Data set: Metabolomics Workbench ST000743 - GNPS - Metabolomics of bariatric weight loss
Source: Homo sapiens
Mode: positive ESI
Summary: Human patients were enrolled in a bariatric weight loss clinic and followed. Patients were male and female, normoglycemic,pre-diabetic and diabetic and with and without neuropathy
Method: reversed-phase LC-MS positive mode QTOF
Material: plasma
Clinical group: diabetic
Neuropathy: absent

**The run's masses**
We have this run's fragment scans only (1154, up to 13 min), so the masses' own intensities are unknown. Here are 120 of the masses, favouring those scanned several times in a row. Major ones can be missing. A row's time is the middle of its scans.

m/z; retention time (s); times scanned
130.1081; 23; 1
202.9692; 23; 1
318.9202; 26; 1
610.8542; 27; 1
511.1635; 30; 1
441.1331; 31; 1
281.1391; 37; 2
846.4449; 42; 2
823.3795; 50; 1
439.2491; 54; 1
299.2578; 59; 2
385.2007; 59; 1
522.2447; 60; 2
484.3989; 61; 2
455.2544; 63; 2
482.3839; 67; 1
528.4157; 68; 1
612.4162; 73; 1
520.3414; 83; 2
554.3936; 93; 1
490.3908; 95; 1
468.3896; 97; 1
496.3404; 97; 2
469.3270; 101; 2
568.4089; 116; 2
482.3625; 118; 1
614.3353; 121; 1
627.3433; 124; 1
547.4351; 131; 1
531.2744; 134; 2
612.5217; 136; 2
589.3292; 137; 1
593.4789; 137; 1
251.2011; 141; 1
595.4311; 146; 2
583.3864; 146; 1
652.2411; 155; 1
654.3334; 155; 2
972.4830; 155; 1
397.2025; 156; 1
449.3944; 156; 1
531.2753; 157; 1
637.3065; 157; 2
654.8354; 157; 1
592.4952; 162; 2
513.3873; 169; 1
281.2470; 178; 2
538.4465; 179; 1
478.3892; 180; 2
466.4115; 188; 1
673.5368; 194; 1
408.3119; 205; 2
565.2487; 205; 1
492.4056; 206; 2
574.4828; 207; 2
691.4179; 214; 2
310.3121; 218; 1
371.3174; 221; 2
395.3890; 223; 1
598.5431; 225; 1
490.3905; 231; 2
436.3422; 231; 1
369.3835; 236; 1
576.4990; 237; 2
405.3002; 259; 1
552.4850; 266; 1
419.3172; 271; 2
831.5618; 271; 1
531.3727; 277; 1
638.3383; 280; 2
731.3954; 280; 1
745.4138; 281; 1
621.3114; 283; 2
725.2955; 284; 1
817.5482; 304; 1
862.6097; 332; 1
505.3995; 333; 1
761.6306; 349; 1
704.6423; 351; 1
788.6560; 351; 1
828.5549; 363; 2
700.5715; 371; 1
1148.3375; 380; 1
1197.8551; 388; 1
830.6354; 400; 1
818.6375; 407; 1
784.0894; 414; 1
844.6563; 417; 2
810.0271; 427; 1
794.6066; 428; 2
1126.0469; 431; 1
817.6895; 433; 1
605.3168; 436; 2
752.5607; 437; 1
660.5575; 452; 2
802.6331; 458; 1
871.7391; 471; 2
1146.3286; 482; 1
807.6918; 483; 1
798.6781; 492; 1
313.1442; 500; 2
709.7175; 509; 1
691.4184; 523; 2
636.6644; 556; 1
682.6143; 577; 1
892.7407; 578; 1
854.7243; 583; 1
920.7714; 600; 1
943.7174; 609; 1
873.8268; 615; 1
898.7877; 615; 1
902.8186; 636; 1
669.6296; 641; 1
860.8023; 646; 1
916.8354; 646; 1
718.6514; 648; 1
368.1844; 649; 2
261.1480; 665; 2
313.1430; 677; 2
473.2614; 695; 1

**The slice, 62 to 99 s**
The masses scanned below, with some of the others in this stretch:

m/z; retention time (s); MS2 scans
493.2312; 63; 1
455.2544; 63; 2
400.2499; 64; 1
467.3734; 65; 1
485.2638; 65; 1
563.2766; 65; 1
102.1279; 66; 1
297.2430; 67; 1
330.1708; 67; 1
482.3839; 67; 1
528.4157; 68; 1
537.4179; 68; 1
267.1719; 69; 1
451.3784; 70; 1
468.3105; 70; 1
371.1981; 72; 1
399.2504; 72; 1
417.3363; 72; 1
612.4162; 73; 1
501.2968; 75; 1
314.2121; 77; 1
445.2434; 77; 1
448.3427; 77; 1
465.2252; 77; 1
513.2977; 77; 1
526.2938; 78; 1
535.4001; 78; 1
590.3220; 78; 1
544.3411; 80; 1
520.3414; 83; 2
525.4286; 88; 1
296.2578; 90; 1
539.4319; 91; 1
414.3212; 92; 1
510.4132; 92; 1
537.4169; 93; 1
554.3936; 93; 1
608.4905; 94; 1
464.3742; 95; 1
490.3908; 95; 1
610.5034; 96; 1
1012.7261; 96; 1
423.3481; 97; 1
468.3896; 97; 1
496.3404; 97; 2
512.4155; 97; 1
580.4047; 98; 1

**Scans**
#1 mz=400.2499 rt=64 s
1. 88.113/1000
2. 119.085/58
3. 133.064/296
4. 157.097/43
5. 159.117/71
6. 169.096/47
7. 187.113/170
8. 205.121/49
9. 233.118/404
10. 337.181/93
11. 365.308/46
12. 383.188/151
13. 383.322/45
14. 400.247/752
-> Ranked ion formulas (unconfirmed): C24H34NO4+, score 0.55. Top candidate: [M+H]+ of C24H33NO4. Under C24H34NO4+: fragments: 337.181 C22H25O3+, 233.118 C14H17O3+, 205.121 C13H17O2+, 187.113 C13H15O+, 159.117 C12H15+, 133.064 C9H9O+, 119.085 C9H11+, 88.113 C5H14N+.

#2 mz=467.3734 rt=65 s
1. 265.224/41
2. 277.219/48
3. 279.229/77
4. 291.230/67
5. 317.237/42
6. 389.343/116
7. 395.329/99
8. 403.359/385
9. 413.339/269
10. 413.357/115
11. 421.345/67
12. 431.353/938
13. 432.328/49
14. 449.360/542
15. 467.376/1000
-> Losses from the precursor: H2O to 449.360, 2 H2O to 431.353, 3 H2O to 413.339, CH2O2 + H2O to 403.359. Ranked ion formulas (unconfirmed): C28H51O5+, score 0.94. Top candidate: [M+H]+ of C28H50O5. Under C28H51O5+: assigned ions: 449.360 C28H49O4+, 431.353 C28H47O3+, 413.339 C28H45O2+, 403.359 C27H47O2+, 395.329 C28H43O+, 389.343 C26H45O2+.

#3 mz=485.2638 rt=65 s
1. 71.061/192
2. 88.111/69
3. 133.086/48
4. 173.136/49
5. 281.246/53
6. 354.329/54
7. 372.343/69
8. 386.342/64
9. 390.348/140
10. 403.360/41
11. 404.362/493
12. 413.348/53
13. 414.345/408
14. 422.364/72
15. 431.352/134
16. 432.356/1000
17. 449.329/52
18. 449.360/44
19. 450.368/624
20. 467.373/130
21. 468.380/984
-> Small ions: 88.111 C5H14N+, 71.061 C3H7N2+.

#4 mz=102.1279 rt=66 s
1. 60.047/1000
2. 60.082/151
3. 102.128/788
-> Tentative composition C6H16N+.

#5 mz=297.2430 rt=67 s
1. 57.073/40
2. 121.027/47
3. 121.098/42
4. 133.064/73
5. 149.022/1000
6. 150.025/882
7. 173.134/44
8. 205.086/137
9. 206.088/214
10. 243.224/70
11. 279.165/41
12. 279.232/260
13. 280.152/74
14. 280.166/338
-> Tentative composition C18H33O3+. This spectrum alone may not be enough to confirm it.

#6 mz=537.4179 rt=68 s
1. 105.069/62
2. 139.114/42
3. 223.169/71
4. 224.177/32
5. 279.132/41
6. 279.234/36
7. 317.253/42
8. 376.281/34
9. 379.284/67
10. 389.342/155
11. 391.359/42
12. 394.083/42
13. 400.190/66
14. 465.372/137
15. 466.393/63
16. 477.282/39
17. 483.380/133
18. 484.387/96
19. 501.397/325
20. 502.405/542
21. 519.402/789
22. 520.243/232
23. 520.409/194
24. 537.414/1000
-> Losses from the precursor: 2 H2O to 501.397. Ranked ion formulas (unconfirmed): C32H57O6+, score 0.20.

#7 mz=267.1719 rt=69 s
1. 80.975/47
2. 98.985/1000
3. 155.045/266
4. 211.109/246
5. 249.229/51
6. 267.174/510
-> Losses from the precursor: C4H8 to 211.109. Ranked ion formulas (unconfirmed): C12H28O4P+, score 0.57. Top candidate: [M+H]+ of C12H27O4P. Under C12H28O4P+: assigned ions: 211.109 C8H20O4P+, 98.985 H4O4P+, 80.975 H2O3P+.

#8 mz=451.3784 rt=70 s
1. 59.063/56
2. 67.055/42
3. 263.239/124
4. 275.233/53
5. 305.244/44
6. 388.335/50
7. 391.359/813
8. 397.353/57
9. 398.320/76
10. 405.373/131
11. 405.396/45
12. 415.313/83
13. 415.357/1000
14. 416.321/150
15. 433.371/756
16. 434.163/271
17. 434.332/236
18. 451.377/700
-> Losses from the precursor: 2 H2O to 415.357, CH2O2 to 405.373.

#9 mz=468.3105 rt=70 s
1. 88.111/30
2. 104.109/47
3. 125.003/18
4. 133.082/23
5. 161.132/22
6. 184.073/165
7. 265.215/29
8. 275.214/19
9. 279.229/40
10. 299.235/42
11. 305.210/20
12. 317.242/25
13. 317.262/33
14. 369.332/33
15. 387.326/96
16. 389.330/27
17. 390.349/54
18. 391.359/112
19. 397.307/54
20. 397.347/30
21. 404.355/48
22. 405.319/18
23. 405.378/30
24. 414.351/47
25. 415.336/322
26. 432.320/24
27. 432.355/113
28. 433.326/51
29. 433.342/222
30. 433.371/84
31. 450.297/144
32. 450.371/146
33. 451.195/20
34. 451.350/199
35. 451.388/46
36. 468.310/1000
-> Tentative composition C22H47NO7P+.

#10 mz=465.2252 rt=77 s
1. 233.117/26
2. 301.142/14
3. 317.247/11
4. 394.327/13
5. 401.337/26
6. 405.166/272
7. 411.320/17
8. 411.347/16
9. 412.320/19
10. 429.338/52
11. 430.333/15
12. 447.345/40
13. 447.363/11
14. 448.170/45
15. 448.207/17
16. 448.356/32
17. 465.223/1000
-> Tentative composition C26H34NaO6+. Another ion of the same compound would help confirm this.
Fragment ions:
- 465.223: precursor
- 405.166: C23H26NaO5+ (loss of C3H8O)
- 233.117: C14H17O3+

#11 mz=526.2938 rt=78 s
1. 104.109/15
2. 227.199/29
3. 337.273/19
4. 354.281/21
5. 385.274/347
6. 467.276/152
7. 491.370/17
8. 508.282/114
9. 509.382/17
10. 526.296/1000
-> Fragments are those of a lysophosphatidylethanolamine. Mass fits LPE 22:6, C27H44NO7P, as [M+H]+.
Fragment ions:
- 526.296: precursor
- 508.282: C27H43NO6P+ (loss of H2O)
- 385.274: C25H37O3+
- 354.281: C24H36NO+
- 337.273: C21H37O3+
- 227.199: C14H27O2+

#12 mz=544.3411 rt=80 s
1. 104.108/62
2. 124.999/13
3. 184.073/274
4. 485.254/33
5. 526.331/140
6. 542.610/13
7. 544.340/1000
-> lysophosphatidylcholine; LPC 20:4; C28H50NO7P; [M+H]+.
Fragment ions:
- 544.340: precursor
- 526.331: C28H49NO6P+ (loss of H2O)
- 184.073: C5H15NO4P+
- 124.999: C2H6O4P+
- 104.108: C5H14NO+

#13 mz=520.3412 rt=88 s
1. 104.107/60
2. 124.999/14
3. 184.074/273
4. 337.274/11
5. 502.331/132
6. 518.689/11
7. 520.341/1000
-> Lipid: LPC 18:2 (C26H50NO7P, [M+H]+).
Fragment ions:
- 520.341: precursor
- 502.331: C26H49NO6P+ (loss of H2O)
- 337.274: C21H37O3+
- 184.074: C5H15NO4P+
- 124.999: C2H6O4P+
- 104.107: C5H14NO+

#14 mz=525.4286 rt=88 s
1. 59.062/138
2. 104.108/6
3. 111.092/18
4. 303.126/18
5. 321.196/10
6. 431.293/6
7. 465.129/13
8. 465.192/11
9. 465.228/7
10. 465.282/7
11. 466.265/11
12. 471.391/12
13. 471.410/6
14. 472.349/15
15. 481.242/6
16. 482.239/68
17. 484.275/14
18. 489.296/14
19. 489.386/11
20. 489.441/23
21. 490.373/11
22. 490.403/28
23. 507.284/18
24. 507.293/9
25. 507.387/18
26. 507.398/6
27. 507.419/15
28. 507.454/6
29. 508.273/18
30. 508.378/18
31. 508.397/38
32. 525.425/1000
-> Losses from the precursor: H2O to 507.419. Small ions: 111.092 C6H11N2+.

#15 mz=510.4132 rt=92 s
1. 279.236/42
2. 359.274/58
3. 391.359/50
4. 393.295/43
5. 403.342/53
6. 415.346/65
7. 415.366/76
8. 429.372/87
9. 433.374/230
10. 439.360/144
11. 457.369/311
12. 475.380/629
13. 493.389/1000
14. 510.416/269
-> Losses from the precursor: NH3 to 493.389. Ranked ion formulas (unconfirmed): C30H56NO5+, score 0.41.

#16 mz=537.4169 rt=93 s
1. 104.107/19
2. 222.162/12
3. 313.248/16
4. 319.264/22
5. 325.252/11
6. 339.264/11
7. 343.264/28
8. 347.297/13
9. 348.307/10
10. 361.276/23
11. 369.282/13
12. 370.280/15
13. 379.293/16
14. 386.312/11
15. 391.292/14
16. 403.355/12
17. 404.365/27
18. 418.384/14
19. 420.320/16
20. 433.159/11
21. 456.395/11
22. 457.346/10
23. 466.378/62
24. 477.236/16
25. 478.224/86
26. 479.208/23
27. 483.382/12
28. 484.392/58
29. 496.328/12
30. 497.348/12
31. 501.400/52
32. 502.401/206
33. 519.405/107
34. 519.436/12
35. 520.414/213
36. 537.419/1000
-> Losses from the precursor: H2O to 519.405. Small ions: 104.107 C5H14NO+.

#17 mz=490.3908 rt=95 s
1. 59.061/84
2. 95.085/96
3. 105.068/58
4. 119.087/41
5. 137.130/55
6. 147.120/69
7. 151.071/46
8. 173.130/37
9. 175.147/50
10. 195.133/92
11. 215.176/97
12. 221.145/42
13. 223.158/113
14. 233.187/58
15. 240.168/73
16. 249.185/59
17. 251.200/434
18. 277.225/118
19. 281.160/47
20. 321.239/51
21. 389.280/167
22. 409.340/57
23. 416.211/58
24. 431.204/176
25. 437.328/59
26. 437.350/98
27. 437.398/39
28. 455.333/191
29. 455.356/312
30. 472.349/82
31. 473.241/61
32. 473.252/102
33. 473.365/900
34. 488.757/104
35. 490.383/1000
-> Tentative composition C30H52NO4+.
Fragment ions:
- 490.383: precursor
- 473.365: C30H49O4+ (loss of NH3)
- 437.350: C26H47NO4+•
- 251.200: C16H27O2+
- 249.185: C16H25O2+
- 223.158: C13H21NO2+•
- 175.147: C13H19+
- 95.085: C7H11+

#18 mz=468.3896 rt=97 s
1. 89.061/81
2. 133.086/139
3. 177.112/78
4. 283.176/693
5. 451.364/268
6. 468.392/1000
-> Ion C24H54NO7+, likely [M+NH4]+ of C24H50O7; structure open. Likely class: Organooxygen compounds.
Chance of each structure for C24H50O7 [M+NH4]+:
- Hexaethylene glycol monododecyl ether, CCCCCCCCCCCCOCCOCCOCCOCCOCCOCCO 45%
- CCCCCCCCCCC(C)OCCOCCOCCOCCOCCOCCO (in silico) 4%
- CCCCCCCC(CCCC)OCCOCCOCCOCCOCCOCCO 3%
- other 48%
Fragment ions:
- 468.392: precursor
- 451.364: C24H51O7+ (loss of NH3)
- 283.176: C12H27O7+

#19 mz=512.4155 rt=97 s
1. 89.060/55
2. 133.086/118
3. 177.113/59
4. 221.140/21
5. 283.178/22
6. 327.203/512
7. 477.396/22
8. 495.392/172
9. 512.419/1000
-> Ion C26H58NO8+, likely [M+NH4]+ of C26H54O8; structure open. Likely class: Organooxygen compounds.
Chance of each structure for C26H54O8 [M+NH4]+:
- Dodecylheptaglycol, CCCCCCCCCCCCOCCOCCOCCOCCOCCOCCOCCO 18%
- CCCCCCCCCCC(C)OCCOCCOCCOCCOCCOCCOCCO (in silico) 7%
- CCCCCCCC(CCCC)OCCOCCOCCOCCOCCOCCOCCO 6%
- other 69%
Fragment ions:
- 512.419: precursor
- 495.392: C26H55O8+ (loss of NH3)
- 327.203: C14H31O8+
- 221.140: C10H21O5+
- 177.113: C8H17O4+
- 133.086: C6H13O3+
- 89.060: C4H9O2+

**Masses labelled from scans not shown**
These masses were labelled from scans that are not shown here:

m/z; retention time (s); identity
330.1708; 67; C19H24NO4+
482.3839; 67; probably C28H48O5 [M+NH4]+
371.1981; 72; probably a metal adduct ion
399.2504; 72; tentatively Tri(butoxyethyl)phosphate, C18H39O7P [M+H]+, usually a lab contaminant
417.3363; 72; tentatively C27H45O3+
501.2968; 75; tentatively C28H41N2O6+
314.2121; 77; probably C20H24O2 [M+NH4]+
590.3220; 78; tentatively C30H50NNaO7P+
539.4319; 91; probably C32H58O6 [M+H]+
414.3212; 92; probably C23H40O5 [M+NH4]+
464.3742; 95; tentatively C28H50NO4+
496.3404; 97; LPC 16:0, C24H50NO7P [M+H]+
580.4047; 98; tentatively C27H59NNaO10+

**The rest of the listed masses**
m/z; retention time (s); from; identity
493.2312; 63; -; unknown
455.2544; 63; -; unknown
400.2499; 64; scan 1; unknown
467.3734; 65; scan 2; unknown
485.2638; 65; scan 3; unknown
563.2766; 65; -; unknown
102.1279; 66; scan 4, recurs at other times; tentatively C6H16N+ (perhaps background, or a peak's tail)
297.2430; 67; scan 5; tentatively C18H33O3+
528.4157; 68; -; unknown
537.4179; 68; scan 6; unknown
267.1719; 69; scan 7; unknown
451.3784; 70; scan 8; unknown
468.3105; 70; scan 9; tentatively C22H47NO7P+
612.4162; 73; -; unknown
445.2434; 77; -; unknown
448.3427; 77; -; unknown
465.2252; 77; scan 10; tentatively C26H34NaO6+
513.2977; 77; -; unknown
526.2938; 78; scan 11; LPE 22:6, C27H44NO7P [M+H]+
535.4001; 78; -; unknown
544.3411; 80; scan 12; LPC 20:4, C28H50NO7P [M+H]+
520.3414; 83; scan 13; LPC 18:2, C26H50NO7P [M+H]+
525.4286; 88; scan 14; unknown
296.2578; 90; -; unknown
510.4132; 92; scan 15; unknown
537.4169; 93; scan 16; unknown
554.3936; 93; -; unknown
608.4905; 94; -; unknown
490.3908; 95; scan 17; tentatively C30H52NO4+
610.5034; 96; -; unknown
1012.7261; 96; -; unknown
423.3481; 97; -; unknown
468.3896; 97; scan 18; probably C24H50O7 [M+NH4]+, in a PEG-type series, so probably a contaminant
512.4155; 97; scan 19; probably C26H54O8 [M+NH4]+, in a PEG-type series, so probably a contaminant